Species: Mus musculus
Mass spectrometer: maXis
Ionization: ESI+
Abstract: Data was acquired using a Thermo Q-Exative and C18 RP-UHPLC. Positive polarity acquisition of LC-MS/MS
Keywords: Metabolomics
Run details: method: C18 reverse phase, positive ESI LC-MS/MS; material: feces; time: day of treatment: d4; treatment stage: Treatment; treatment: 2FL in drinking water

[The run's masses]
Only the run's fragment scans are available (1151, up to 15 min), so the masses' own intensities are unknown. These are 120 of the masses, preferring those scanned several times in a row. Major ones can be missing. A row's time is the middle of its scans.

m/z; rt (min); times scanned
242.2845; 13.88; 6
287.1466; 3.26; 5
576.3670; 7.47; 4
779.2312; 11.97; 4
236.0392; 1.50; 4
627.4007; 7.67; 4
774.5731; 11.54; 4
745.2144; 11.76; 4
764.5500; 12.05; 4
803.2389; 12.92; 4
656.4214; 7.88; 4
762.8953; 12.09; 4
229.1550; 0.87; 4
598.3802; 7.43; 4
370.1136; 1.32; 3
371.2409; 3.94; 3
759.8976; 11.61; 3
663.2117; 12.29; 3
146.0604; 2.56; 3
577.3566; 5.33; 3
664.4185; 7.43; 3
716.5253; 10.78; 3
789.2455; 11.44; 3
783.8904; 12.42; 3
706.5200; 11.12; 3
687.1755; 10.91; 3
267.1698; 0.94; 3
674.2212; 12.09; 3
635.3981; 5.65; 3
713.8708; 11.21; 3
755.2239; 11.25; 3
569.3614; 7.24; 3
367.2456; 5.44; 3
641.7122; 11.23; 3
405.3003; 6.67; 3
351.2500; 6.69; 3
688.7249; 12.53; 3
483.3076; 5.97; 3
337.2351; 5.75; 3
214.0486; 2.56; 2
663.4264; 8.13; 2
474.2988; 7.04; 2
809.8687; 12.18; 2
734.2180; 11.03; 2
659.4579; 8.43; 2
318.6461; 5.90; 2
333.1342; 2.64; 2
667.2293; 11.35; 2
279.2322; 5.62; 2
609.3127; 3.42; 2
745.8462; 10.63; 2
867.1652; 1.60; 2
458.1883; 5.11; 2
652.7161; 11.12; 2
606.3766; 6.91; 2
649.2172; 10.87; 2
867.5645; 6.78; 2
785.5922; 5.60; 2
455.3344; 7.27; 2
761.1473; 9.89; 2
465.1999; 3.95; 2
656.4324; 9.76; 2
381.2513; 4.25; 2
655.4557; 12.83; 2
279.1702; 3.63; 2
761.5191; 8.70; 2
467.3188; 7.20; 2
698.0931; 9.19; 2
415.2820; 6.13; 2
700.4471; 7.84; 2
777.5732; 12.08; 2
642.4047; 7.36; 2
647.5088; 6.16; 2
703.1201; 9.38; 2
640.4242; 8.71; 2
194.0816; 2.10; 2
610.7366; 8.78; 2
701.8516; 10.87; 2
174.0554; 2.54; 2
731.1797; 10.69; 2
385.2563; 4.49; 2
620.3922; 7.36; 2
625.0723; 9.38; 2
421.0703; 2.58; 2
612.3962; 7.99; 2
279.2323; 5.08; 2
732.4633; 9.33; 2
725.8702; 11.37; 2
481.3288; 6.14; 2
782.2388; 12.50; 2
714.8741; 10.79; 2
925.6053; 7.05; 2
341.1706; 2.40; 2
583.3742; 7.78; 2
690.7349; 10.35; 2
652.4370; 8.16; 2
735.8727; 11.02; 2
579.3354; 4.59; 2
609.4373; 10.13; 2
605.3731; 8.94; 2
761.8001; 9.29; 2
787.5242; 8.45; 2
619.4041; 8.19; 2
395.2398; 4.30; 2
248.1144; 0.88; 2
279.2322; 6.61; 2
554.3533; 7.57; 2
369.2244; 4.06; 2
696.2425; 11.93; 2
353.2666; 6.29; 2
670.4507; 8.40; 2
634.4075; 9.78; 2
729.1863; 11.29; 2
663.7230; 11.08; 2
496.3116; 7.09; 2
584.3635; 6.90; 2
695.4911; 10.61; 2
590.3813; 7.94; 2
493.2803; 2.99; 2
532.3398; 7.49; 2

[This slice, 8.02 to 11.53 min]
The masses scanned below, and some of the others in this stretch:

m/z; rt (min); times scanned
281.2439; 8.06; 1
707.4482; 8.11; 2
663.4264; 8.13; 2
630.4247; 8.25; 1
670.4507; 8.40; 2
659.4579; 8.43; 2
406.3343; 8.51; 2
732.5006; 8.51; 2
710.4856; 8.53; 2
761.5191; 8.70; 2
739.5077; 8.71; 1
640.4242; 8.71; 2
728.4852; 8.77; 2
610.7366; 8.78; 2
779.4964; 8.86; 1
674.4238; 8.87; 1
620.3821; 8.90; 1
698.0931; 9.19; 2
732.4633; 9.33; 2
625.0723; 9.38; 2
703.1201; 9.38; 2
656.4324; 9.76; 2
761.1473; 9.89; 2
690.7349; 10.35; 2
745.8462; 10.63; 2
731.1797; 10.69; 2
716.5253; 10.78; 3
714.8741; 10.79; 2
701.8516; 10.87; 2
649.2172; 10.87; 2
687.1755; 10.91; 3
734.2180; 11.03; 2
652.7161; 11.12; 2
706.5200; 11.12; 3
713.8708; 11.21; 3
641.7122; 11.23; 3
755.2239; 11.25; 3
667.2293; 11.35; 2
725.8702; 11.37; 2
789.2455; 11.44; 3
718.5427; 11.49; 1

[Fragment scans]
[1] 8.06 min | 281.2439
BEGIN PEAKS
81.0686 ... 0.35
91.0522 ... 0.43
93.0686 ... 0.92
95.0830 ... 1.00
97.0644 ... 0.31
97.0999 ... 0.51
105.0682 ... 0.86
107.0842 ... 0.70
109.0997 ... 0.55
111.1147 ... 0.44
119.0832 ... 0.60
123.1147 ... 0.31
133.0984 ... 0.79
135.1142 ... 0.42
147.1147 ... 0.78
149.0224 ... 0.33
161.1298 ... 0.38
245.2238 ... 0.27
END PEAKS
Mass differences fit 2 H2O to 245.2238. By mass alone: 97.0999 C7H13+.

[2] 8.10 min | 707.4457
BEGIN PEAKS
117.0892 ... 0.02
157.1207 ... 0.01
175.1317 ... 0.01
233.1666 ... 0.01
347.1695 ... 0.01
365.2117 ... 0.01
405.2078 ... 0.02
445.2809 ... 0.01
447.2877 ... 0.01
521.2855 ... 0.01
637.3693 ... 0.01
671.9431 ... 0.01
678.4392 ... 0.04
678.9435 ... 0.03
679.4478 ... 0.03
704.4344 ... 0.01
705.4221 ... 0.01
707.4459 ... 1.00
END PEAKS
Mass differences fit CO to 679.4478.

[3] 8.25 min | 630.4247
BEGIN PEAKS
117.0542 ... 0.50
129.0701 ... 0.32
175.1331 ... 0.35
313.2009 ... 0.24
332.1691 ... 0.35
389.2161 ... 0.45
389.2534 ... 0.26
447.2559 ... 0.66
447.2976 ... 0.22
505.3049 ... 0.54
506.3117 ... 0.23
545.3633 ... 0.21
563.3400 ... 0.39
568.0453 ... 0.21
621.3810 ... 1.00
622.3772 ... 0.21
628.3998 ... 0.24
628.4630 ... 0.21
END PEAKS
By mass alone: 129.0701 C10H9+, 117.0542 C5H9O3+.

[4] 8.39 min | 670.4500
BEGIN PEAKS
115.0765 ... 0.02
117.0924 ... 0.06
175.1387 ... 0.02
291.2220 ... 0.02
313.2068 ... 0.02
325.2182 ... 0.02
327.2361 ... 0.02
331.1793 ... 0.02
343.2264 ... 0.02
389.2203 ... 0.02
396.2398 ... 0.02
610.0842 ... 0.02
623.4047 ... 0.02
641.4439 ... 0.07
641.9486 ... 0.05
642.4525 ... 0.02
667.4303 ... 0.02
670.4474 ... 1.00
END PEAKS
Mass differences fit CO to 642.4525. By mass alone: 115.0765 C6H11O2+.

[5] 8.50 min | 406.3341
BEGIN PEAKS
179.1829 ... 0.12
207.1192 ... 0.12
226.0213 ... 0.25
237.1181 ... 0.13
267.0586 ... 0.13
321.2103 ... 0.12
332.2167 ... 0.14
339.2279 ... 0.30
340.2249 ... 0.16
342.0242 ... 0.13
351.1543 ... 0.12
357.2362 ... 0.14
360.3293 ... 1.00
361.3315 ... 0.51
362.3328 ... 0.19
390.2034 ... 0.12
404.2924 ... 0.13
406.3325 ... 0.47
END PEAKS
The ion is C25H44NO3+. This scan alone may not settle the call. Some main peaks are unassigned, so the spectrum may be mixed.

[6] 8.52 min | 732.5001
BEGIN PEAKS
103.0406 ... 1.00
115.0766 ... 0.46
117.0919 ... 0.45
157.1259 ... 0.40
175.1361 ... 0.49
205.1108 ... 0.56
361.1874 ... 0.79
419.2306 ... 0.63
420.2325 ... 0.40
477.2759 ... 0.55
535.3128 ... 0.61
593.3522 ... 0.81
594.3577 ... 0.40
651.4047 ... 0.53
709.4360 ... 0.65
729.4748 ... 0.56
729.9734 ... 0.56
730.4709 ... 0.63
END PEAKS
By mass alone: 117.0919 C6H13O2+, 115.0766 C6H11O2+.

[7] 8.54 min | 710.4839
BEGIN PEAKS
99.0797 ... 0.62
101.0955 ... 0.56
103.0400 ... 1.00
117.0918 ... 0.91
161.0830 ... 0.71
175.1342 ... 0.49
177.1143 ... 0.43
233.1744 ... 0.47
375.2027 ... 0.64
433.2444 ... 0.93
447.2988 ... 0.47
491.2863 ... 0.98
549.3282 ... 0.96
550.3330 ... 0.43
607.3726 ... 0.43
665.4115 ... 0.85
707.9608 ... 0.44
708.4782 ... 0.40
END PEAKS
By mass alone: 117.0918 C6H13O2+. Formula candidates: C39H68NO10+ 0.15.

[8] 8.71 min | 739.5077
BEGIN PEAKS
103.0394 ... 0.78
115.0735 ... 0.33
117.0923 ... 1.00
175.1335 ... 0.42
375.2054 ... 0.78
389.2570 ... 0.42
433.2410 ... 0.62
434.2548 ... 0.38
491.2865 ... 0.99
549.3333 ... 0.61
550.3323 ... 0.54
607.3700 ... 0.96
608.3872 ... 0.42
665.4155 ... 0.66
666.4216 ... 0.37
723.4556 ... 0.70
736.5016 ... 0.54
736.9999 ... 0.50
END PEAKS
By mass alone: 117.0923 C6H13O2+.

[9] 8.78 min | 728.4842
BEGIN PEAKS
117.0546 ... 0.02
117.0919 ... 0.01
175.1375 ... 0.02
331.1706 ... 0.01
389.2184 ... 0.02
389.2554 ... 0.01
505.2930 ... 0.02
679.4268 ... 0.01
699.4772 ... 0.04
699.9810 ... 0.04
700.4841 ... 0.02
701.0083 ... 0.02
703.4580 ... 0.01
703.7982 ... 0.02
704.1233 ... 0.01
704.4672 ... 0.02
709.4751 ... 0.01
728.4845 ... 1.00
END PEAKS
Mass differences fit CO to 700.4841. By mass alone: 117.0919 C6H13O2+, 117.0546 C5H9O3+.

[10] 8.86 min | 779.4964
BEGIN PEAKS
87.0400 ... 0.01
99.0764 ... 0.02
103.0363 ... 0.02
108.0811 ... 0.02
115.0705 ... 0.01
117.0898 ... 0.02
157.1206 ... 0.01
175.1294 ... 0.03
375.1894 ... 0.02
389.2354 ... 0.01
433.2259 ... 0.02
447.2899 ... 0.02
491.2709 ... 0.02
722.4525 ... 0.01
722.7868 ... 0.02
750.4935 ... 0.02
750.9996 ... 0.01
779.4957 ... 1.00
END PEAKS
By mass alone: 108.0811 C7H10N+.

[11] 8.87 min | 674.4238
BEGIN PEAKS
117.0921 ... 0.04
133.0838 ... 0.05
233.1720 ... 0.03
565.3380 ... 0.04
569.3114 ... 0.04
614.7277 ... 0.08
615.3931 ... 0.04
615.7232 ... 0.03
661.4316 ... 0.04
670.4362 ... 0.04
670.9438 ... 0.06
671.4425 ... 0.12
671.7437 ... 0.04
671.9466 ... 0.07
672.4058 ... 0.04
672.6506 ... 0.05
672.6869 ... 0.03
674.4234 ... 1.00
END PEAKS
By mass alone: 117.0921 C6H13O2+.

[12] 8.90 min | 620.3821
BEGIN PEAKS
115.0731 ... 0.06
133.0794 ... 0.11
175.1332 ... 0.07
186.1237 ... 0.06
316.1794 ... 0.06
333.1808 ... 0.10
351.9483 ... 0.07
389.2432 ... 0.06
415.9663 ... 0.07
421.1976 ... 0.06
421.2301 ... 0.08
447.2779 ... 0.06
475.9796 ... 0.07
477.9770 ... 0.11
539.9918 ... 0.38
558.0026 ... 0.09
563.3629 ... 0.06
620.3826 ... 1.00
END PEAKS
Unknown.

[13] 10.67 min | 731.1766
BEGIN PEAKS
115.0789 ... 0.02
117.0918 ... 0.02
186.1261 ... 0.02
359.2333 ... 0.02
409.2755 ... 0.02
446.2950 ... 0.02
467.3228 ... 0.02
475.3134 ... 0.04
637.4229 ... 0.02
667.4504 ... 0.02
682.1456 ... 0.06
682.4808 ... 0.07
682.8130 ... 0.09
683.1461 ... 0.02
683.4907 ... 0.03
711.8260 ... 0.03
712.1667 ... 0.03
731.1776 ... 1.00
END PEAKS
Ion formula probably C32H36NaO18+. This scan alone may not settle the call.

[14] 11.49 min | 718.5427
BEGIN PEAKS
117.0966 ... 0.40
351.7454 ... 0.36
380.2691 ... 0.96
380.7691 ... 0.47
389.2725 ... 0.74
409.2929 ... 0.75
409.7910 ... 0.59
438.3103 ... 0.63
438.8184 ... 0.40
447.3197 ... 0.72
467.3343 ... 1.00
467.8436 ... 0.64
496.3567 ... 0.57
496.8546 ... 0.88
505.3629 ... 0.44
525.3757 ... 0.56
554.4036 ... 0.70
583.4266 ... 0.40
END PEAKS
Ion formula probably C39H77NO8P+. This scan alone may not settle the call.

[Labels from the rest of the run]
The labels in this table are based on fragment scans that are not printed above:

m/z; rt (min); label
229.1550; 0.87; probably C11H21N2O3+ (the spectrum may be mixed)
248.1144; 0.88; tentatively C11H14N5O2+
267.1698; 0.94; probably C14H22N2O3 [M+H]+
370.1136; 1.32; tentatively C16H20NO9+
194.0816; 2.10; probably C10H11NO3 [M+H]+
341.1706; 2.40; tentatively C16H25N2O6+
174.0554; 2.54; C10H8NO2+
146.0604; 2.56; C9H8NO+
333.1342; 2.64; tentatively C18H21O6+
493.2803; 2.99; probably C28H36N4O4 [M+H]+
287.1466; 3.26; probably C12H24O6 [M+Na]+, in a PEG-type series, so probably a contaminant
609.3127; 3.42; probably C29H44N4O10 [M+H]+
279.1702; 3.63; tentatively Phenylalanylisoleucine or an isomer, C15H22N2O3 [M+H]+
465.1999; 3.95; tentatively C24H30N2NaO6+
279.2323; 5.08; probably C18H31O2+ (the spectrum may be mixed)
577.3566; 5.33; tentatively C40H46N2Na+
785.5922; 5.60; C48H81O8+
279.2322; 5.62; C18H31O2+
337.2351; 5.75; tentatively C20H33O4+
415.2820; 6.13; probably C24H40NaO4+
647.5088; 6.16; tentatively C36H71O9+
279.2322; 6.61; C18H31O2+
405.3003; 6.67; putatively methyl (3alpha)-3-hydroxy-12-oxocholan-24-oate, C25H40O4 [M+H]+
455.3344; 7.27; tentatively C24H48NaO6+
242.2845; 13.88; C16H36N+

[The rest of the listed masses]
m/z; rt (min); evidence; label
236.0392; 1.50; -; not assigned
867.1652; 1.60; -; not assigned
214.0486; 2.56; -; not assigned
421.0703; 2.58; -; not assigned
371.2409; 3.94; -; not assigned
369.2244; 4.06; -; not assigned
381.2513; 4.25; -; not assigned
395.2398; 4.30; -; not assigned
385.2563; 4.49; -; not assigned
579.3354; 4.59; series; probably an ethoxylated polymer, one of a series with steps of C2H4O
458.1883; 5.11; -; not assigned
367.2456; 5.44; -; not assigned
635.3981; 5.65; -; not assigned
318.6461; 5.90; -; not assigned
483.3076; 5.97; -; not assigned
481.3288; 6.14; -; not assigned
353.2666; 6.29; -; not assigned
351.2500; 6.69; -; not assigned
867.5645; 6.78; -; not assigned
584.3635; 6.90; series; probably an ethoxylated polymer, one of a series with steps of C2H4O
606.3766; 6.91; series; probably an ethoxylated polymer, one of a series with steps of C2H4O
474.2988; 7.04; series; probably an ethoxylated polymer, one of a series with steps of C2H4O
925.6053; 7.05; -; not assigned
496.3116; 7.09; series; probably an ethoxylated polymer, one of a series with steps of C2H4O
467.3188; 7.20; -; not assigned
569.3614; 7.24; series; probably an ethoxylated polymer, one of a series with steps of C2H4O
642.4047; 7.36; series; probably an ethoxylated polymer, one of a series with steps of C2H4O
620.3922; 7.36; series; probably an ethoxylated polymer, one of a series with steps of C2H4O
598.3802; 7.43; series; probably an ethoxylated polymer, one of a series with steps of C2H4O
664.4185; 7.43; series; probably an ethoxylated polymer, one of a series with steps of C2H4O
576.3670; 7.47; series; probably an ethoxylated polymer, one of a series with steps of C2H4O
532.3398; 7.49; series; probably an ethoxylated polymer, one of a series with steps of C2H4O
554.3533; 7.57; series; probably an ethoxylated polymer, one of a series with steps of C2H4O
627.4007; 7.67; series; probably an ethoxylated polymer, one of a series with steps of C2H4O
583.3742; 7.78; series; probably an ethoxylated polymer, one of a series with steps of C2H4O
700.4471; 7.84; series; probably an ethoxylated polymer, one of a series with steps of C2H4O
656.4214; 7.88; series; probably an ethoxylated polymer, one of a series with steps of C2H4O
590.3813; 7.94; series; probably an ethoxylated polymer, one of a series with steps of C2H4O
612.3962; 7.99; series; probably an ethoxylated polymer, one of a series with steps of C2H4O
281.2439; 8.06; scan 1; not assigned
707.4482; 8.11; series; probably an ethoxylated polymer, one of a series with steps of C2H4O
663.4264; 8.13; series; probably an ethoxylated polymer, one of a series with steps of C2H4O
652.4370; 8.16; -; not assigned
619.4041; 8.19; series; probably an ethoxylated polymer, one of a series with steps of C2H4O
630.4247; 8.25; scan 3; not assigned
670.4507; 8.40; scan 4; not assigned
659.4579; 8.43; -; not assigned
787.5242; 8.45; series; probably an ethoxylated polymer, one of a series with steps of C2H4O
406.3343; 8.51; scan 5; probably C25H44NO3+ (the spectrum may be mixed)
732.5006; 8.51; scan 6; not assigned
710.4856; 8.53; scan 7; not assigned
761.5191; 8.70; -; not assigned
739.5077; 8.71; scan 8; not assigned
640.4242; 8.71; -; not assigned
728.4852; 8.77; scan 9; not assigned
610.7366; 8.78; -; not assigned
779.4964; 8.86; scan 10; not assigned
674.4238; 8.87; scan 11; not assigned
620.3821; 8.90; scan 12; not assigned
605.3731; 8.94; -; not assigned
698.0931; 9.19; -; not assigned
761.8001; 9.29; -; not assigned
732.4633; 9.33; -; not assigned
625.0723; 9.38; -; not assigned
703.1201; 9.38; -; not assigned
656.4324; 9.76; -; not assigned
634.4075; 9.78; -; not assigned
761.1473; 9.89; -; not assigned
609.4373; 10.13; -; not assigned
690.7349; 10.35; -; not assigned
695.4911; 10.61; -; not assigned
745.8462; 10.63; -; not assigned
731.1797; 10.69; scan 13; tentatively C32H36NaO18+
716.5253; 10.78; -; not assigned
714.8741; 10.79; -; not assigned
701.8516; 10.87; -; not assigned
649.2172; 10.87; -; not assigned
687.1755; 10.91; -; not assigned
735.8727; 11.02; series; probably an ethoxylated polymer, one of a series with steps of C2H4O
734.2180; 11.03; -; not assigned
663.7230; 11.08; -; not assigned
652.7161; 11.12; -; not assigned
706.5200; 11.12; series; probably an ethoxylated polymer, one of a series with steps of C2H4O
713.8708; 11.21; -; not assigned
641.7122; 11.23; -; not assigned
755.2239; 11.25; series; probably an ethoxylated polymer, one of a series with steps of C2H4O
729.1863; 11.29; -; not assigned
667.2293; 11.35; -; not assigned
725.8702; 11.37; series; probably an ethoxylated polymer, one of a series with steps of C2H4O
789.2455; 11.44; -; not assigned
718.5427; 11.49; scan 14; tentatively C39H77NO8P+
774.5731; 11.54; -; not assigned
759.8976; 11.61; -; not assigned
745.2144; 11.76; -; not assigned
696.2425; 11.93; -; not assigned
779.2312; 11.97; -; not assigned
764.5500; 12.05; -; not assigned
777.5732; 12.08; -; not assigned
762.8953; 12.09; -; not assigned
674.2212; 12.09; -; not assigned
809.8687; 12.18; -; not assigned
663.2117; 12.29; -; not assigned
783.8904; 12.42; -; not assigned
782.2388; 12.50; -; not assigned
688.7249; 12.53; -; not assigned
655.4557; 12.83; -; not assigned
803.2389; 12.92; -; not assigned